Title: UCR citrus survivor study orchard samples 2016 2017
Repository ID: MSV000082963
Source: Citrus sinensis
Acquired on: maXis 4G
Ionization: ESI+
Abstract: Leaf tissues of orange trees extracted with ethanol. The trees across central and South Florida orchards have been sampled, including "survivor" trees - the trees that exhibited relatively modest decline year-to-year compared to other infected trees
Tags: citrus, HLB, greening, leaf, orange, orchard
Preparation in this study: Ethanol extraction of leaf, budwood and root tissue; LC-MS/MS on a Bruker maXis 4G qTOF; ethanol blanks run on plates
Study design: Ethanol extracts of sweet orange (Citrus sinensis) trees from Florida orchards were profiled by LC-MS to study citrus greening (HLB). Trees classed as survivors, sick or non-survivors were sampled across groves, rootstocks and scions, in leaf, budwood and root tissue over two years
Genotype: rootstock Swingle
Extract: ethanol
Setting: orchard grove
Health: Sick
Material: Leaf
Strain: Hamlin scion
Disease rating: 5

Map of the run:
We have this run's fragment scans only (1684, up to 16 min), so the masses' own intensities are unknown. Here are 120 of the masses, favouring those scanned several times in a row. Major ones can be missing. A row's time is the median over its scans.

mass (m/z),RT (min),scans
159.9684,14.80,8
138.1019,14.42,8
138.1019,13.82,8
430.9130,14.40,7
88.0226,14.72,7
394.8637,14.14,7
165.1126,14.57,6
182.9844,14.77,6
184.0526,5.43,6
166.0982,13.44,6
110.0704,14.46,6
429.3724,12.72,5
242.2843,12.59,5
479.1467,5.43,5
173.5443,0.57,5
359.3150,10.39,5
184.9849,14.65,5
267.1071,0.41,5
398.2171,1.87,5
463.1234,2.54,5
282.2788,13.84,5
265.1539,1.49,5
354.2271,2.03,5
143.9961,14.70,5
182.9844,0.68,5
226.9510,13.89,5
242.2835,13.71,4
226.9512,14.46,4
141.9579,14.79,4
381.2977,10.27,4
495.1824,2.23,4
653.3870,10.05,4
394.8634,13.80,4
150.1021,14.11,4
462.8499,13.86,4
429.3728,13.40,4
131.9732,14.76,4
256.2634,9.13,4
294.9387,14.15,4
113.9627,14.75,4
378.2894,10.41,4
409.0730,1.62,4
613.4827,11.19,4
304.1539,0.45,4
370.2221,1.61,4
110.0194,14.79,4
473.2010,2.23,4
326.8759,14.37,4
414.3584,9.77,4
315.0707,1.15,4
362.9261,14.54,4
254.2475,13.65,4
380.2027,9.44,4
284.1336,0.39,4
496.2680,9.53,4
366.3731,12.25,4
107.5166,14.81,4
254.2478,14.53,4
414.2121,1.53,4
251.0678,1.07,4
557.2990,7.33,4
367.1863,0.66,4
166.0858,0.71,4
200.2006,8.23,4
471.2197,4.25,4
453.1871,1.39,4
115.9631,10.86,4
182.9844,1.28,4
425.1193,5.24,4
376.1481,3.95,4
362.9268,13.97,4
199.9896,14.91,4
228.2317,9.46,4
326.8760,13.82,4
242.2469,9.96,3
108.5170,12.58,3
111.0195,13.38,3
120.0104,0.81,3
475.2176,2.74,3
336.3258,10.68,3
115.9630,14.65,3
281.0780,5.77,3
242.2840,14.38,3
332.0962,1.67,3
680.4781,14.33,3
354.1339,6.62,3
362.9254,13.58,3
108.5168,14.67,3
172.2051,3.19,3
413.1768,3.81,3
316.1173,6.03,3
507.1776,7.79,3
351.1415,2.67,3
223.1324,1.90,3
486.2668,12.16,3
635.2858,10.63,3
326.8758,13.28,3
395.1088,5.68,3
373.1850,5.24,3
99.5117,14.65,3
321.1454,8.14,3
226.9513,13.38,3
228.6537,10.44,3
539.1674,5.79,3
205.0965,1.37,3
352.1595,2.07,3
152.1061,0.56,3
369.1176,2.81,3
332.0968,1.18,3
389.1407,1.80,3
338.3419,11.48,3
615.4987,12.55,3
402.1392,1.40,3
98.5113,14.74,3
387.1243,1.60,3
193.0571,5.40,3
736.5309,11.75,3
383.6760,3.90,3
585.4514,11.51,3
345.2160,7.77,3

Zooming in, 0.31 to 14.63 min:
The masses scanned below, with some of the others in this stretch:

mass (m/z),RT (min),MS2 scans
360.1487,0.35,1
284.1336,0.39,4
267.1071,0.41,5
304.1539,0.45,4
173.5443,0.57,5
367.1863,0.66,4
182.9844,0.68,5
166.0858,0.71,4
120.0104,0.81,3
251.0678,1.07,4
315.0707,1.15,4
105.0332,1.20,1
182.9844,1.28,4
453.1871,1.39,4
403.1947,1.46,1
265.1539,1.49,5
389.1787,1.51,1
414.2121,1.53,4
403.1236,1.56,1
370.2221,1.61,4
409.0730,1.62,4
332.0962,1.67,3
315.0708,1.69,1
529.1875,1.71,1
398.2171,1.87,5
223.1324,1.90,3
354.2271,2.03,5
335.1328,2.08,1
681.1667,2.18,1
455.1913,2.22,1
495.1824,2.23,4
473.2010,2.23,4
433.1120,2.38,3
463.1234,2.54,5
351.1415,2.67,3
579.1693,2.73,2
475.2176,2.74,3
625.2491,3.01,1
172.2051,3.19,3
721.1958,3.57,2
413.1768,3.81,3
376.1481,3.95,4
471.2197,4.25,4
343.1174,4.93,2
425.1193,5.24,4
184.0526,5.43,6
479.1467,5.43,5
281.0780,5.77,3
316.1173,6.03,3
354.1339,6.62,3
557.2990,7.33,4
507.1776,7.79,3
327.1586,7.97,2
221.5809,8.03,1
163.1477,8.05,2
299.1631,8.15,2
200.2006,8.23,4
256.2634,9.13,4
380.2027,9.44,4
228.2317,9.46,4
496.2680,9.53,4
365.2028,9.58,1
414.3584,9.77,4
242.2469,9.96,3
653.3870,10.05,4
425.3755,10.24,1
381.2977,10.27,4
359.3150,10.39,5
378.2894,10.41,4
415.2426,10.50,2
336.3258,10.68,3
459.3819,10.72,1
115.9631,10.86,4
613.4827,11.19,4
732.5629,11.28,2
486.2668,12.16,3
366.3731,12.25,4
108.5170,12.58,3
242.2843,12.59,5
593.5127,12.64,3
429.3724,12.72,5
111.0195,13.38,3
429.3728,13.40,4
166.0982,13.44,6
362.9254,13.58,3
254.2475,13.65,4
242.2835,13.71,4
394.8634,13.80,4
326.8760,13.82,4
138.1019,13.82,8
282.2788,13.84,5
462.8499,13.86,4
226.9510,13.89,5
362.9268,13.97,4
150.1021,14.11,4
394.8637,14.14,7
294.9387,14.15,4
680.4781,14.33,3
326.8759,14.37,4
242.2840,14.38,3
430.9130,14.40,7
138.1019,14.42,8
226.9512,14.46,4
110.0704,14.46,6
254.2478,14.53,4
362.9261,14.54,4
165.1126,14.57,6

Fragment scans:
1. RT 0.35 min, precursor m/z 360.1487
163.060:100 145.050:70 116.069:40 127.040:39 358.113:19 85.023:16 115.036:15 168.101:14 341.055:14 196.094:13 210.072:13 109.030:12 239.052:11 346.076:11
The ion is C12H26NO11+.
Annotated peaks: 127.040 C6H7O3+; 145.050 C6H9O4+; 163.060 C6H11O5+; 168.101 C9H14NO2+

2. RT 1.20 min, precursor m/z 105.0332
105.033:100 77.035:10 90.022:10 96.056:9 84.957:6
Best ion formula, uncertain: C7H5O+. A better scan would help confirm this.

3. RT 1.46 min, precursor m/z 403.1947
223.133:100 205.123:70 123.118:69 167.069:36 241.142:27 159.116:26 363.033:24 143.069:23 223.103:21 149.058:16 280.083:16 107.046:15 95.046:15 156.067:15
Best ion formula, uncertain: C19H31O9+.
Annotated peaks: 123.118 C9H15+; 143.069 C7H11O3+; 149.058 C9H9O2+; 159.116 C12H15+; 167.069 C9H11O3+; 205.123 C13H17O2+; 223.133 C13H19O3+; 241.142 C13H21O4+

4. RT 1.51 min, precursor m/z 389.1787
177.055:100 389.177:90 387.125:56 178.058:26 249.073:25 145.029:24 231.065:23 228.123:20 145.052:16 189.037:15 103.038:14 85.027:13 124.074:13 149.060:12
Small ions: 103.038 C4H7O3+. No formula scored well. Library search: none.

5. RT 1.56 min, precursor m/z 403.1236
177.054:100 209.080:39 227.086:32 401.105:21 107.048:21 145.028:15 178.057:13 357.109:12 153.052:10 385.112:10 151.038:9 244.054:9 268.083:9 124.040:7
Best ion formula, uncertain: C17H23O11+. Another ion of the same compound would help confirm this.
Annotated peaks: 107.048 C7H7O+; 145.028 C9H5O2+; 151.038 C8H7O3+; 177.054 C10H9O3+; 209.080 C11H13O4+; 385.112 C17H21O10+ (H2O lost)

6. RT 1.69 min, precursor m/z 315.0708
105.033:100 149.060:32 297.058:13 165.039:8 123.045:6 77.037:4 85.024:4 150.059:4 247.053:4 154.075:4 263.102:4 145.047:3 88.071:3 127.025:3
The ion is C13H15O9+. Another ion of the same compound would help confirm this.
Annotated peaks: 77.037 C6H5+; 105.033 C7H5O+; 123.045 C7H7O2+; 149.060 C9H9O2+; 165.039 C5H9O6+; 297.058 C13H13O8+ (H2O lost)

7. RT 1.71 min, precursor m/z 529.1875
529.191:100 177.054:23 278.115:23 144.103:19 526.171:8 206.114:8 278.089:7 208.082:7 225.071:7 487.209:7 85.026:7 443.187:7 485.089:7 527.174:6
Precursor loses C3H2O3 to 443.187. Small ions: 144.103 C7H14NO2+. No formula scored well. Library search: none.

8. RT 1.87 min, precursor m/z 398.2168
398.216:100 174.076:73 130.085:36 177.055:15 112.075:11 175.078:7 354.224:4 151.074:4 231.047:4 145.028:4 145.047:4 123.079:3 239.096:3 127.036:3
Best ion formula, uncertain: C20H32NO7+. The call may need more than this one scan.
Annotated peaks: 112.075 C6H10NO+; 130.085 C6H12NO2+; 145.028 C9H5O2+; 151.074 C9H11O2+; 174.076 C7H12NO4+; 177.055 C10H9O3+; 354.224 C19H32NO5+ (CO2 lost); 398.216 C20H32NO7+ (precursor)

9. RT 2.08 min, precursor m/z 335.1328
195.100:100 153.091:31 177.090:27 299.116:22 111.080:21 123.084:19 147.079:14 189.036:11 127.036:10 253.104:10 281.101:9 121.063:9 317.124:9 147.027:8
The ion is C14H23O9+. Another ion of the same compound would help confirm this.
Annotated peaks: 111.080 C7H11O+; 147.079 C10H11O+; 153.091 C9H13O2+; 177.090 C11H13O2+; 195.100 C11H15O3+; 281.101 C14H17O6+ (3 H2O lost); 317.124 C14H21O8+ (H2O lost)

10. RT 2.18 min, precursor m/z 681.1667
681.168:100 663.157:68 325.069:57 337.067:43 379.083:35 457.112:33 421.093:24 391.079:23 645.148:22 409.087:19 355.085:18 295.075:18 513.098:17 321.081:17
C30H33O18+; most likely C30H32O18 as [M+H]+. No structure assigned.
Annotated peaks: 295.075 C21H11O2+; 321.081 C12H17O10+; 325.069 C18H13O6+; 355.085 C12H19O12+; 391.079 C22H15O7+; 421.093 C23H17O8+; 457.112 C23H21O10+; 513.098 C25H21O12+; 645.148 C30H29O16+ (2 H2O lost); 663.157 C30H31O17+ (H2O lost); 681.168 C30H33O18+ (precursor)
Candidates for C30H32O18 [M+H]+, with the chance of each: O=C(O)CC(=O)OCC1OC(c2c(O)c(C3OC(CO)C(O)C(O)C3O)c3oc(-c4ccc(O)cc4)cc(=O)c3c2O)C(O)C(O)C1O (in silico), p=0.07; O=C(O)CC(=O)OC1C(CO)OC(c2c(O)c(C3OC(CO)C(O)C(O)C3O)c3oc(-c4ccc(O)cc4)cc(=O)c3c2O)C(O)C1O, p=0.05; O=C(O)CC(=O)OCC1OC(c2c(O)c(C3OC(CO)C(O)C(O)C3O)c(O)c3c(=O)cc(-c4ccc(O)cc4)oc23)C(O)C(O)C1O (in silico), p=0.05; other, p=0.83

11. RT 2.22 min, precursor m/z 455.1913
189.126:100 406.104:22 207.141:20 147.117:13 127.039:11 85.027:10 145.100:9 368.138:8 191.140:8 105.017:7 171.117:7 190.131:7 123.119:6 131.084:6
The ion is C22H31O10+.
Annotated peaks: 85.027 C4H5O2+; 105.017 C3H5O4+; 127.039 C6H7O3+; 131.084 C10H11+; 145.100 C11H13+; 147.117 C11H15+; 171.117 C13H15+; 189.126 C13H17O+

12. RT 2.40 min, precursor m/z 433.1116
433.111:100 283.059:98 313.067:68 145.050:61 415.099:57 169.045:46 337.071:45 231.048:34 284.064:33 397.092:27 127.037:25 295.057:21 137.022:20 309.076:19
The ion is C21H21O10+.
Annotated peaks: 137.022 C7H5O3+; 145.050 C6H9O4+; 231.048 C9H11O7+; 283.059 C16H11O5+; 295.057 C17H11O5+; 309.076 C18H13O5+; 337.071 C19H13O6+; 397.092 C21H17O8+ (2 H2O lost); 415.099 C21H19O9+ (H2O lost); 433.111 C21H21O10+ (precursor)

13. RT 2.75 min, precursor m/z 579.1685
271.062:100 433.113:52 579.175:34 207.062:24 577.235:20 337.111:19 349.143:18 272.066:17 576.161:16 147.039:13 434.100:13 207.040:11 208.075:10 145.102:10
The ion is C27H31O14+.
Annotated peaks: 145.102 C11H13+; 271.062 C15H11O5+; 337.111 C13H21O10+; 349.143 C22H21O4+; 433.113 C21H21O10+; 579.175 C27H31O14+ (precursor)

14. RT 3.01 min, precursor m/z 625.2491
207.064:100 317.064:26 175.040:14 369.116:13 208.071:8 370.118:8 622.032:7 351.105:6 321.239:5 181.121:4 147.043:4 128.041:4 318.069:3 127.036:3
Best ion formula, uncertain: C30H41O14+.
Annotated peaks: 207.064 C11H11O4+; 317.064 C16H13O7+; 321.239 C20H33O3+; 351.105 C17H19O8+; 369.116 C17H21O9+

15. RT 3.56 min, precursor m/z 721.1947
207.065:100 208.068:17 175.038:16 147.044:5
Best ion formula, uncertain: C33H37O18+.
Annotated peaks: 147.044 C9H7O2+; 175.038 C10H7O3+; 207.065 C11H11O4+

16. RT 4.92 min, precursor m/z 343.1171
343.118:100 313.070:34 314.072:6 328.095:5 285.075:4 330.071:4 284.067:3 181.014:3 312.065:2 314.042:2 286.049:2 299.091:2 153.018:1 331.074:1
Tentative: 6-Demethoxytangeretin (C19H18O6, [M+H]+), c1(OC)cc(OC)c(OC)c2oc(-c3ccc(OC)cc3)cc(=O)c12, or a close isomer.
Annotated peaks: 153.018 C7H5O4+; 181.014 C8H5O5+; 285.075 C16H13O5+ (C3H6O lost); 299.091 C17H15O5+ (C2H4O lost); 313.070 C17H13O6+ (C2H6 lost); 343.118 C19H19O6+ (precursor)

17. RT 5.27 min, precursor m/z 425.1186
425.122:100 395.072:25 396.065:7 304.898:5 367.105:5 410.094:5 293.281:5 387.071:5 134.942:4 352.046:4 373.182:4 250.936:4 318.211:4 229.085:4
The ion is C21H22NaO8+. A better scan would help confirm this.

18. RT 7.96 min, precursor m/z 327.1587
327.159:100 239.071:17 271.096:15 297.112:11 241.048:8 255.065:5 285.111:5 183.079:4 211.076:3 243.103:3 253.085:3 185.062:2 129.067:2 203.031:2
C20H23O4+; most likely C20H22O4 as [M+H]+. No structure assigned.
Annotated peaks: 183.079 C13H11O+; 211.076 C14H11O2+; 239.071 C15H11O3+ (C5H12O lost); 241.048 C14H9O4+ (C6H14 lost); 243.103 C15H15O3+ (C5H8O lost); 253.085 C16H13O3+ (C4H10O lost); 255.065 C15H11O4+ (C5H12 lost); 271.096 C16H15O4+ (C4H8 lost); 285.111 C17H17O4+ (C3H6 lost); 297.112 C18H17O4+ (C2H6 lost); 327.159 C20H23O4+ (precursor)
Candidates for C20H22O4 [M+H]+, with the chance of each: Dentatin, C=CC(C)(C)c1c2c(c(OC)c3ccc(=O)oc13)C=CC(C)(C)O2, p=0.22; C=CC(C)(C)c1c(OC)c2c(c3ccc(=O)oc13)OC(C)(C)C=C2, p=0.17; other, p=0.61

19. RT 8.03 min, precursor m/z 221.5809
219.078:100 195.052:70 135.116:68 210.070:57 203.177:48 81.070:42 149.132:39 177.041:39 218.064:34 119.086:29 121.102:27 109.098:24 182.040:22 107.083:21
No formula scored well. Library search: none.

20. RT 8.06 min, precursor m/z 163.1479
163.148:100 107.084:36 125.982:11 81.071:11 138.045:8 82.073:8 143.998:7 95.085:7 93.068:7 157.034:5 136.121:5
The ion is C12H19+.
Annotated peaks: 81.071 C6H9+ (C6H10 lost); 95.085 C7H11+ (C5H8 lost); 107.084 C8H11+ (C4H8 lost); 163.148 C12H19+ (precursor)

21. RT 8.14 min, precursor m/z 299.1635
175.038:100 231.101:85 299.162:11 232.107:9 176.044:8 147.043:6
C19H23O3+; most likely C19H22O3 as [M+H]+. No structure assigned.
Annotated peaks: 147.043 C9H7O2+; 175.038 C10H7O3+; 231.101 C14H15O3+ (C5H8 lost); 299.162 C19H23O3+ (precursor)
Candidates for C19H22O3 [M+H]+, with the chance of each: 8-(3',3'-dimethylallyl)-7-(3',3'-dimethylallyloxy)coumarin, CC(C)=CCOc1ccc2ccc(=O)oc2c1CC=C(C)C, p=0.31; 7-(3-methylbut-2-enoxy)-6-(3-methylbut-2-enyl)chromen-2-one, CC(C)=CCOc1cc2oc(=O)ccc2cc1CC=C(C)C, p=0.04; other, p=0.65

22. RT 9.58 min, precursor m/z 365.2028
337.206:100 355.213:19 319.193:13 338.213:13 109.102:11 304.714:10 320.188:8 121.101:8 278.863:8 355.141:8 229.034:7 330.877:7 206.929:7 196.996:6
Precursor loses CO to 337.206. Small ions: 121.101 C9H13+, 109.102 C8H13+. No formula scored well. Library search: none.

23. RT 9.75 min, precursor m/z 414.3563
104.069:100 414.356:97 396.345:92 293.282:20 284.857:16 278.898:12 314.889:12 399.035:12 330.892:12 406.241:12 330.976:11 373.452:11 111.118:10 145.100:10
The ion is C24H48NO4+.
Annotated peaks: 104.069 C4H10NO2+; 111.118 C8H15+; 145.100 C11H13+; 293.282 C20H37O+; 396.345 C24H46NO3+ (H2O lost); 414.356 C24H48NO4+ (precursor)

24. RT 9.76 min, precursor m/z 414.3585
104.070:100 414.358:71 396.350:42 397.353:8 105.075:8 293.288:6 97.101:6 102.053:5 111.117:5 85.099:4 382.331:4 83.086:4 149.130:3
The ion is C24H48NO4+.
Annotated peaks: 97.101 C7H13+; 104.070 C4H10NO2+; 111.117 C8H15+; 396.350 C24H46NO3+ (H2O lost); 414.358 C24H48NO4+ (precursor)

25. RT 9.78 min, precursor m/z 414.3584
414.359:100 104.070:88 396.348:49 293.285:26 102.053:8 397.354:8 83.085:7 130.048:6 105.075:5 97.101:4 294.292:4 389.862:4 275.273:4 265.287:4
The ion is C24H48NO4+.
Annotated peaks: 83.085 C6H11+; 97.101 C7H13+; 104.070 C4H10NO2+; 265.287 C19H37+; 293.285 C20H37O+; 396.348 C24H46NO3+ (H2O lost); 414.359 C24H48NO4+ (precursor)

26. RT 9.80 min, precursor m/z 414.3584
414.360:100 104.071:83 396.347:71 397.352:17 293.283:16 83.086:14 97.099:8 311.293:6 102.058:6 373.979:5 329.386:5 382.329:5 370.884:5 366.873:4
The ion is C24H48NO4+.
Annotated peaks: 83.086 C6H11+; 104.071 C4H10NO2+; 293.283 C20H37O+; 311.293 C20H39O2+; 382.329 C23H44NO3+ (CH4O lost); 396.347 C24H46NO3+ (H2O lost); 414.360 C24H48NO4+ (precursor)

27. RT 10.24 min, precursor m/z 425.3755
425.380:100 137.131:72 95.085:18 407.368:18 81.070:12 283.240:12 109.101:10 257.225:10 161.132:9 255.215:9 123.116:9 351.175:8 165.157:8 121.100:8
The ion is C30H49O+.
Annotated peaks: 81.070 C6H9+; 95.085 C7H11+; 109.101 C8H13+; 121.100 C9H13+; 123.116 C9H15+; 137.131 C10H17+; 161.132 C12H17+; 257.225 C19H29+; 283.240 C21H31+; 407.368 C30H47+ (H2O lost); 425.380 C30H49O+ (precursor)
Candidates for C30H50O2 [M+H-H2O]+, with the chance of each: Betulin, C=C(C)C1CCC2(CO)CCC3(C)C(CCC4C5(C)CCC(O)C(C)(C)C5CCC43C)C12, p=0.25; other, p=0.75

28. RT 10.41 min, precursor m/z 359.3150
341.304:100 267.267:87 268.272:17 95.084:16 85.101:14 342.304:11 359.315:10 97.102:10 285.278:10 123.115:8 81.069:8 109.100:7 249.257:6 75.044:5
The ion is C21H43O4+.
Annotated peaks: 75.044 C3H7O2+; 81.069 C6H9+; 85.101 C6H13+; 97.102 C7H13+; 123.115 C9H15+; 249.257 C18H33+; 267.267 C18H35O+ (C3H8O3 lost); 285.278 C18H37O2+ (C3H6O2 lost); 341.304 C21H41O3+ (H2O lost); 359.315 C21H43O4+ (precursor)

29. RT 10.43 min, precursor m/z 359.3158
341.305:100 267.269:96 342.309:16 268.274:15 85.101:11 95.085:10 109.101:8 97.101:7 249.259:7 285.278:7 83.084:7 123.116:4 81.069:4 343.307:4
The ion is C21H43O4+. Class: Glycerolipids.
Annotated peaks: 83.084 C6H11+; 85.101 C6H13+; 95.085 C7H11+; 97.101 C7H13+; 109.101 C8H13+; 123.116 C9H15+; 249.259 C18H33+; 267.269 C18H35O+ (C3H8O3 lost); 285.278 C18H37O2+ (C3H6O2 lost); 341.305 C21H41O3+ (H2O lost)

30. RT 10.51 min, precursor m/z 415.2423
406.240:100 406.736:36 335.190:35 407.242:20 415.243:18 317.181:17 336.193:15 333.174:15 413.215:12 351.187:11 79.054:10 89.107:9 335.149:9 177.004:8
Small ions: 89.107 C4H13N2+. No formula scored well. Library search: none.

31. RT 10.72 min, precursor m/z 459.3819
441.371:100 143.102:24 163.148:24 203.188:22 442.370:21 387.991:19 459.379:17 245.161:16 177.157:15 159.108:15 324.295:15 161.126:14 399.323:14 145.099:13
Best ion formula, uncertain: C30H51O3+. Some main peaks are unassigned, so the spectrum may be mixed.

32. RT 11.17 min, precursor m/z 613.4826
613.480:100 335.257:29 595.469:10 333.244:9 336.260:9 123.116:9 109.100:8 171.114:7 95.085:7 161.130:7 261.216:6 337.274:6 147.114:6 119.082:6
C39H65O5+; most likely C39H64O5 as [M+H]+. No structure assigned.
Annotated peaks: 95.085 C7H11+; 109.100 C8H13+; 123.116 C9H15+; 333.244 C21H33O3+; 335.257 C21H35O3+; 337.274 C21H37O3+; 595.469 C39H63O4+ (H2O lost); 613.480 C39H65O5+ (precursor)

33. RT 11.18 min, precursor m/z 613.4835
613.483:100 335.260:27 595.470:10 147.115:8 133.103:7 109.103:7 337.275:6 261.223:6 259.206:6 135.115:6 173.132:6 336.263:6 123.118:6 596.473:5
C39H65O5+; most likely C39H64O5 as [M+H]+. No structure assigned.
Annotated peaks: 123.118 C9H15+; 135.115 C10H15+; 173.132 C13H17+; 259.206 C18H27O+; 261.223 C18H29O+; 335.260 C21H35O3+; 337.275 C21H37O3+; 595.470 C39H63O4+ (H2O lost); 613.483 C39H65O5+ (precursor)

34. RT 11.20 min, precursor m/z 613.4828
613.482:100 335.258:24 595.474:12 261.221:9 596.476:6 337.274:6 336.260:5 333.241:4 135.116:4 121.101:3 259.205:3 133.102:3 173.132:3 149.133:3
The ion is C39H65O5+.
Annotated peaks: 121.101 C9H13+; 133.102 C10H13+; 135.116 C10H15+; 149.133 C11H17+; 173.132 C13H17+; 259.205 C18H27O+; 261.221 C18H29O+; 333.241 C21H33O3+; 335.258 C21H35O3+; 337.274 C21H37O3+; 595.474 C39H63O4+ (H2O lost); 613.482 C39H65O5+ (precursor)

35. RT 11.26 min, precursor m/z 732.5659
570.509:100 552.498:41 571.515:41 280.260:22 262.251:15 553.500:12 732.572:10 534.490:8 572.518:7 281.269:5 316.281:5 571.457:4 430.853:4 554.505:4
C40H78NO10+; most likely C40H77NO10 as [M+H]+. No structure assigned.
Annotated peaks: 262.251 C18H32N+; 534.490 C34H64NO3+; 552.498 C34H66NO4+; 570.509 C34H68NO5+; 571.457 C33H63O7+

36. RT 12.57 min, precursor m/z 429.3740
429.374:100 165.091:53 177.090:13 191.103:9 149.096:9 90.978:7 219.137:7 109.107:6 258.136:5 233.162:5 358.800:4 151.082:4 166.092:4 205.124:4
The ion is C29H49O2+.
Annotated peaks: 149.096 C10H13O+; 165.091 C10H13O2+; 177.090 C11H13O2+; 219.137 C14H19O2+; 429.374 C29H49O2+ (precursor)

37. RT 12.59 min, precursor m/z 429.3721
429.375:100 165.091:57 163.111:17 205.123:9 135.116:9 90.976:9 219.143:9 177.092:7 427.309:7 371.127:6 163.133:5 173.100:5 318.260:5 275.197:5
The ion is C29H49O2+.
Annotated peaks: 135.116 C10H15+; 163.111 C11H15O+; 165.091 C10H13O2+; 177.092 C11H13O2+; 205.123 C13H17O2+; 429.375 C29H49O2+ (precursor)

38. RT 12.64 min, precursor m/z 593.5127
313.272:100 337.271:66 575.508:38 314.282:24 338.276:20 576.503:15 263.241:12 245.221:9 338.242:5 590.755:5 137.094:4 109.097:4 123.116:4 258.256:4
C37H69O5+; most likely C37H68O5 as [M+H]+. No structure assigned.
Annotated peaks: 313.272 C19H37O3+; 337.271 C21H37O3+; 575.508 C37H67O4+ (H2O lost)

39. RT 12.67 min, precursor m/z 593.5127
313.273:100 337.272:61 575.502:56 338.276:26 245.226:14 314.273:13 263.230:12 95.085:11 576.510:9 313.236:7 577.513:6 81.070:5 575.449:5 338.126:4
C37H69O5+; most likely C37H68O5 as [M+H]+. No structure assigned.
Annotated peaks: 81.070 C6H9+; 95.085 C7H11+; 245.226 C18H29+; 313.236 C18H33O4+; 313.273 C19H37O3+; 337.272 C21H37O3+; 575.502 C37H67O4+ (H2O lost)

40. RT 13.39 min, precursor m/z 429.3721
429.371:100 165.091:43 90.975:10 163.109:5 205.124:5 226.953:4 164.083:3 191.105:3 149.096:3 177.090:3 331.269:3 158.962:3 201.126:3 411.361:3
The ion is C29H49O2+.
Annotated peaks: 149.096 C10H13O+; 165.091 C10H13O2+; 177.090 C11H13O2+; 191.105 C12H15O2+; 201.126 C14H17O+; 205.124 C13H17O2+; 411.361 C29H47O+ (H2O lost); 429.371 C29H49O2+ (precursor)

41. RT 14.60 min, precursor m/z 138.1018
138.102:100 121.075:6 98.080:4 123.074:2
C7H12N3+; most likely C7H11N3 as [M+H]+. No structure assigned.
Annotated peaks: 121.075 C7H9N2+ (NH3 lost); 138.102 C7H12N3+ (precursor)
Candidates for C7H11N3 [M+H]+, with the chance of each: 4-imino-5-methyl-3,5-dihydroazepin-2-amine, CC1C=CN=C(N)CC1=N, p=0.28; 5-imino-4-methylcyclohexa-1,3-diene-1,2-diamine, CC1=CC(N)=C(N)CC1=N, p=0.07; 4-iminocyclohexene-1-carboximidamide, N=C1CC=C(C(=N)N)CC1, p=0.06; other, p=0.59

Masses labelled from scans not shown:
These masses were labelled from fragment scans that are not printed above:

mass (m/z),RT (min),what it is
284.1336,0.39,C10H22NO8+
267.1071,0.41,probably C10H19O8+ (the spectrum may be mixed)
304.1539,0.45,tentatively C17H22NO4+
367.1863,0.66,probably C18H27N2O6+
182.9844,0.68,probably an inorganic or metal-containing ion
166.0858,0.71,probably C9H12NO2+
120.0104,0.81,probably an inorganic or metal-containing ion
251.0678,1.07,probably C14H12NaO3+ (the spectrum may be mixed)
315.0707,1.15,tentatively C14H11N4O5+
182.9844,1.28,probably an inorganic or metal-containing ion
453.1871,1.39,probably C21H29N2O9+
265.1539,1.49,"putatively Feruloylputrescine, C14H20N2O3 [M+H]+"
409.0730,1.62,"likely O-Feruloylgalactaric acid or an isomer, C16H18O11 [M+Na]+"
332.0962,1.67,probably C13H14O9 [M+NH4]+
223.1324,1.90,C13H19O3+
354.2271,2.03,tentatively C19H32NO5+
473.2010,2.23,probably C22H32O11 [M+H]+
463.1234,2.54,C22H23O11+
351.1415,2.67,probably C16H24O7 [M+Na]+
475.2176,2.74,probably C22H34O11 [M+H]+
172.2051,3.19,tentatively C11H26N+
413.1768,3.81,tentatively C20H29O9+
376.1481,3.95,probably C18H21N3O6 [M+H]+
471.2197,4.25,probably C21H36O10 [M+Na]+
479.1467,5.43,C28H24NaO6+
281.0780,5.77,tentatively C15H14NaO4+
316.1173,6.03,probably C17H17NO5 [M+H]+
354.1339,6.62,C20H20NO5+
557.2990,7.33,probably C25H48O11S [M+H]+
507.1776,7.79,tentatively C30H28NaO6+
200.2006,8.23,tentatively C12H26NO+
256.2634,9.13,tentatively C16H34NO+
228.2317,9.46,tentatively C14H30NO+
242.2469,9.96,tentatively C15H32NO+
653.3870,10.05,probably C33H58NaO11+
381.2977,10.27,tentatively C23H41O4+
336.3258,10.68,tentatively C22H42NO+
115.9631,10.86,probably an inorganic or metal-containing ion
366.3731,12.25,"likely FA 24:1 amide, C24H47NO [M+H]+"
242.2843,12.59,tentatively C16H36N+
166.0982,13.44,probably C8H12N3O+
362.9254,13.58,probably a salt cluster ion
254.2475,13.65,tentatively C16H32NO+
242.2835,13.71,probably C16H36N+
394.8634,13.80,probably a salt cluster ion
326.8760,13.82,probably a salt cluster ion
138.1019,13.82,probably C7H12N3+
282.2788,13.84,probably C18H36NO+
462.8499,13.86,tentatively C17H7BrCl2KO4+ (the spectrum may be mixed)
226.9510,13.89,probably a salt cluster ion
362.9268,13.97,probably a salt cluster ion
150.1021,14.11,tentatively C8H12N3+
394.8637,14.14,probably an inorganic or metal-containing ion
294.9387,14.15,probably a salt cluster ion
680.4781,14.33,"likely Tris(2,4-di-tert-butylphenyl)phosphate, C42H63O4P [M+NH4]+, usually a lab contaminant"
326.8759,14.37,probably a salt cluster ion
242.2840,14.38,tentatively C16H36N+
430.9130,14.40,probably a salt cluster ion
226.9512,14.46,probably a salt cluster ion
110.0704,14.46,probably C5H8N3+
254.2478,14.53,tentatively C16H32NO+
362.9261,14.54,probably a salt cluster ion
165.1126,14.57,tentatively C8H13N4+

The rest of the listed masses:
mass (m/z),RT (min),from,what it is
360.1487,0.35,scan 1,C12H26NO11+
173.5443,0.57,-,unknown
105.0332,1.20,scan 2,tentatively C7H5O+
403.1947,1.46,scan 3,tentatively C19H31O9+
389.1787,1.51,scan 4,unknown
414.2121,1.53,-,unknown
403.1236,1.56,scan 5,tentatively C17H23O11+
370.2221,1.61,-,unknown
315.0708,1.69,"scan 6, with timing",probably [M+H]+ of the molecule that gives 332.0962 (C13H14O9)
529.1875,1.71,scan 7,unknown
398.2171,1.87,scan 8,tentatively C20H32NO7+
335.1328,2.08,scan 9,probably C14H23O9+
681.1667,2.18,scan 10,probably C30H32O18 [M+H]+
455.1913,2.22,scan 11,C22H31O10+
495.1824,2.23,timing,probably [M+Na]+ of the molecule that gives 473.2010 (C22H32O11)
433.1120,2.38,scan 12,C21H21O10+
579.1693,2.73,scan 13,C27H31O14+
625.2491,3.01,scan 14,tentatively C30H41O14+
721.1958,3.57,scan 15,tentatively C33H37O18+
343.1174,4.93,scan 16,"tentatively 6-Demethoxytangeretin or an isomer, C19H18O6 [M+H]+"
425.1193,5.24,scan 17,probably C21H22NaO8+
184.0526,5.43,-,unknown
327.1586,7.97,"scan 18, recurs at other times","probably C20H22O4 [M+H]+ (perhaps background, or a peak's tail)"
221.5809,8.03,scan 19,unknown
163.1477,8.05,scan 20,C12H19+
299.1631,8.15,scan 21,probably C19H22O3 [M+H]+
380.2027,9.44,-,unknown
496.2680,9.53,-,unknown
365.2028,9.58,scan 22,unknown
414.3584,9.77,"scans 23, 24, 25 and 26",C24H48NO4+
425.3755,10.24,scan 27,C30H49O+
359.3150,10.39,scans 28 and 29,C21H43O4+
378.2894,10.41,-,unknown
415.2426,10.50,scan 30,unknown
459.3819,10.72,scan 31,tentatively C30H51O3+ (the spectrum may be mixed)
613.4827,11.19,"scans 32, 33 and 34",probably C39H64O5 [M+H]+
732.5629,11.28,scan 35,probably C40H77NO10 [M+H]+
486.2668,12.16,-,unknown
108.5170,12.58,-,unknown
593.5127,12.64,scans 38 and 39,probably C37H68O5 [M+H]+
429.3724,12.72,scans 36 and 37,C29H49O2+
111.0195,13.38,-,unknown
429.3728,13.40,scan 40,C29H49O2+
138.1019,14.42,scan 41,probably C7H11N3 [M+H]+

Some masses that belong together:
- At 1.67 min, 2 masses probably come from one molecule, C13H14O9: 332.0962 [M+NH4]+ and 315.0708 [M+H]+.
- At 2.23 min, 2 masses probably come from one molecule, C22H32O11: 473.2010 [M+H]+ and 495.1824 [M+Na]+.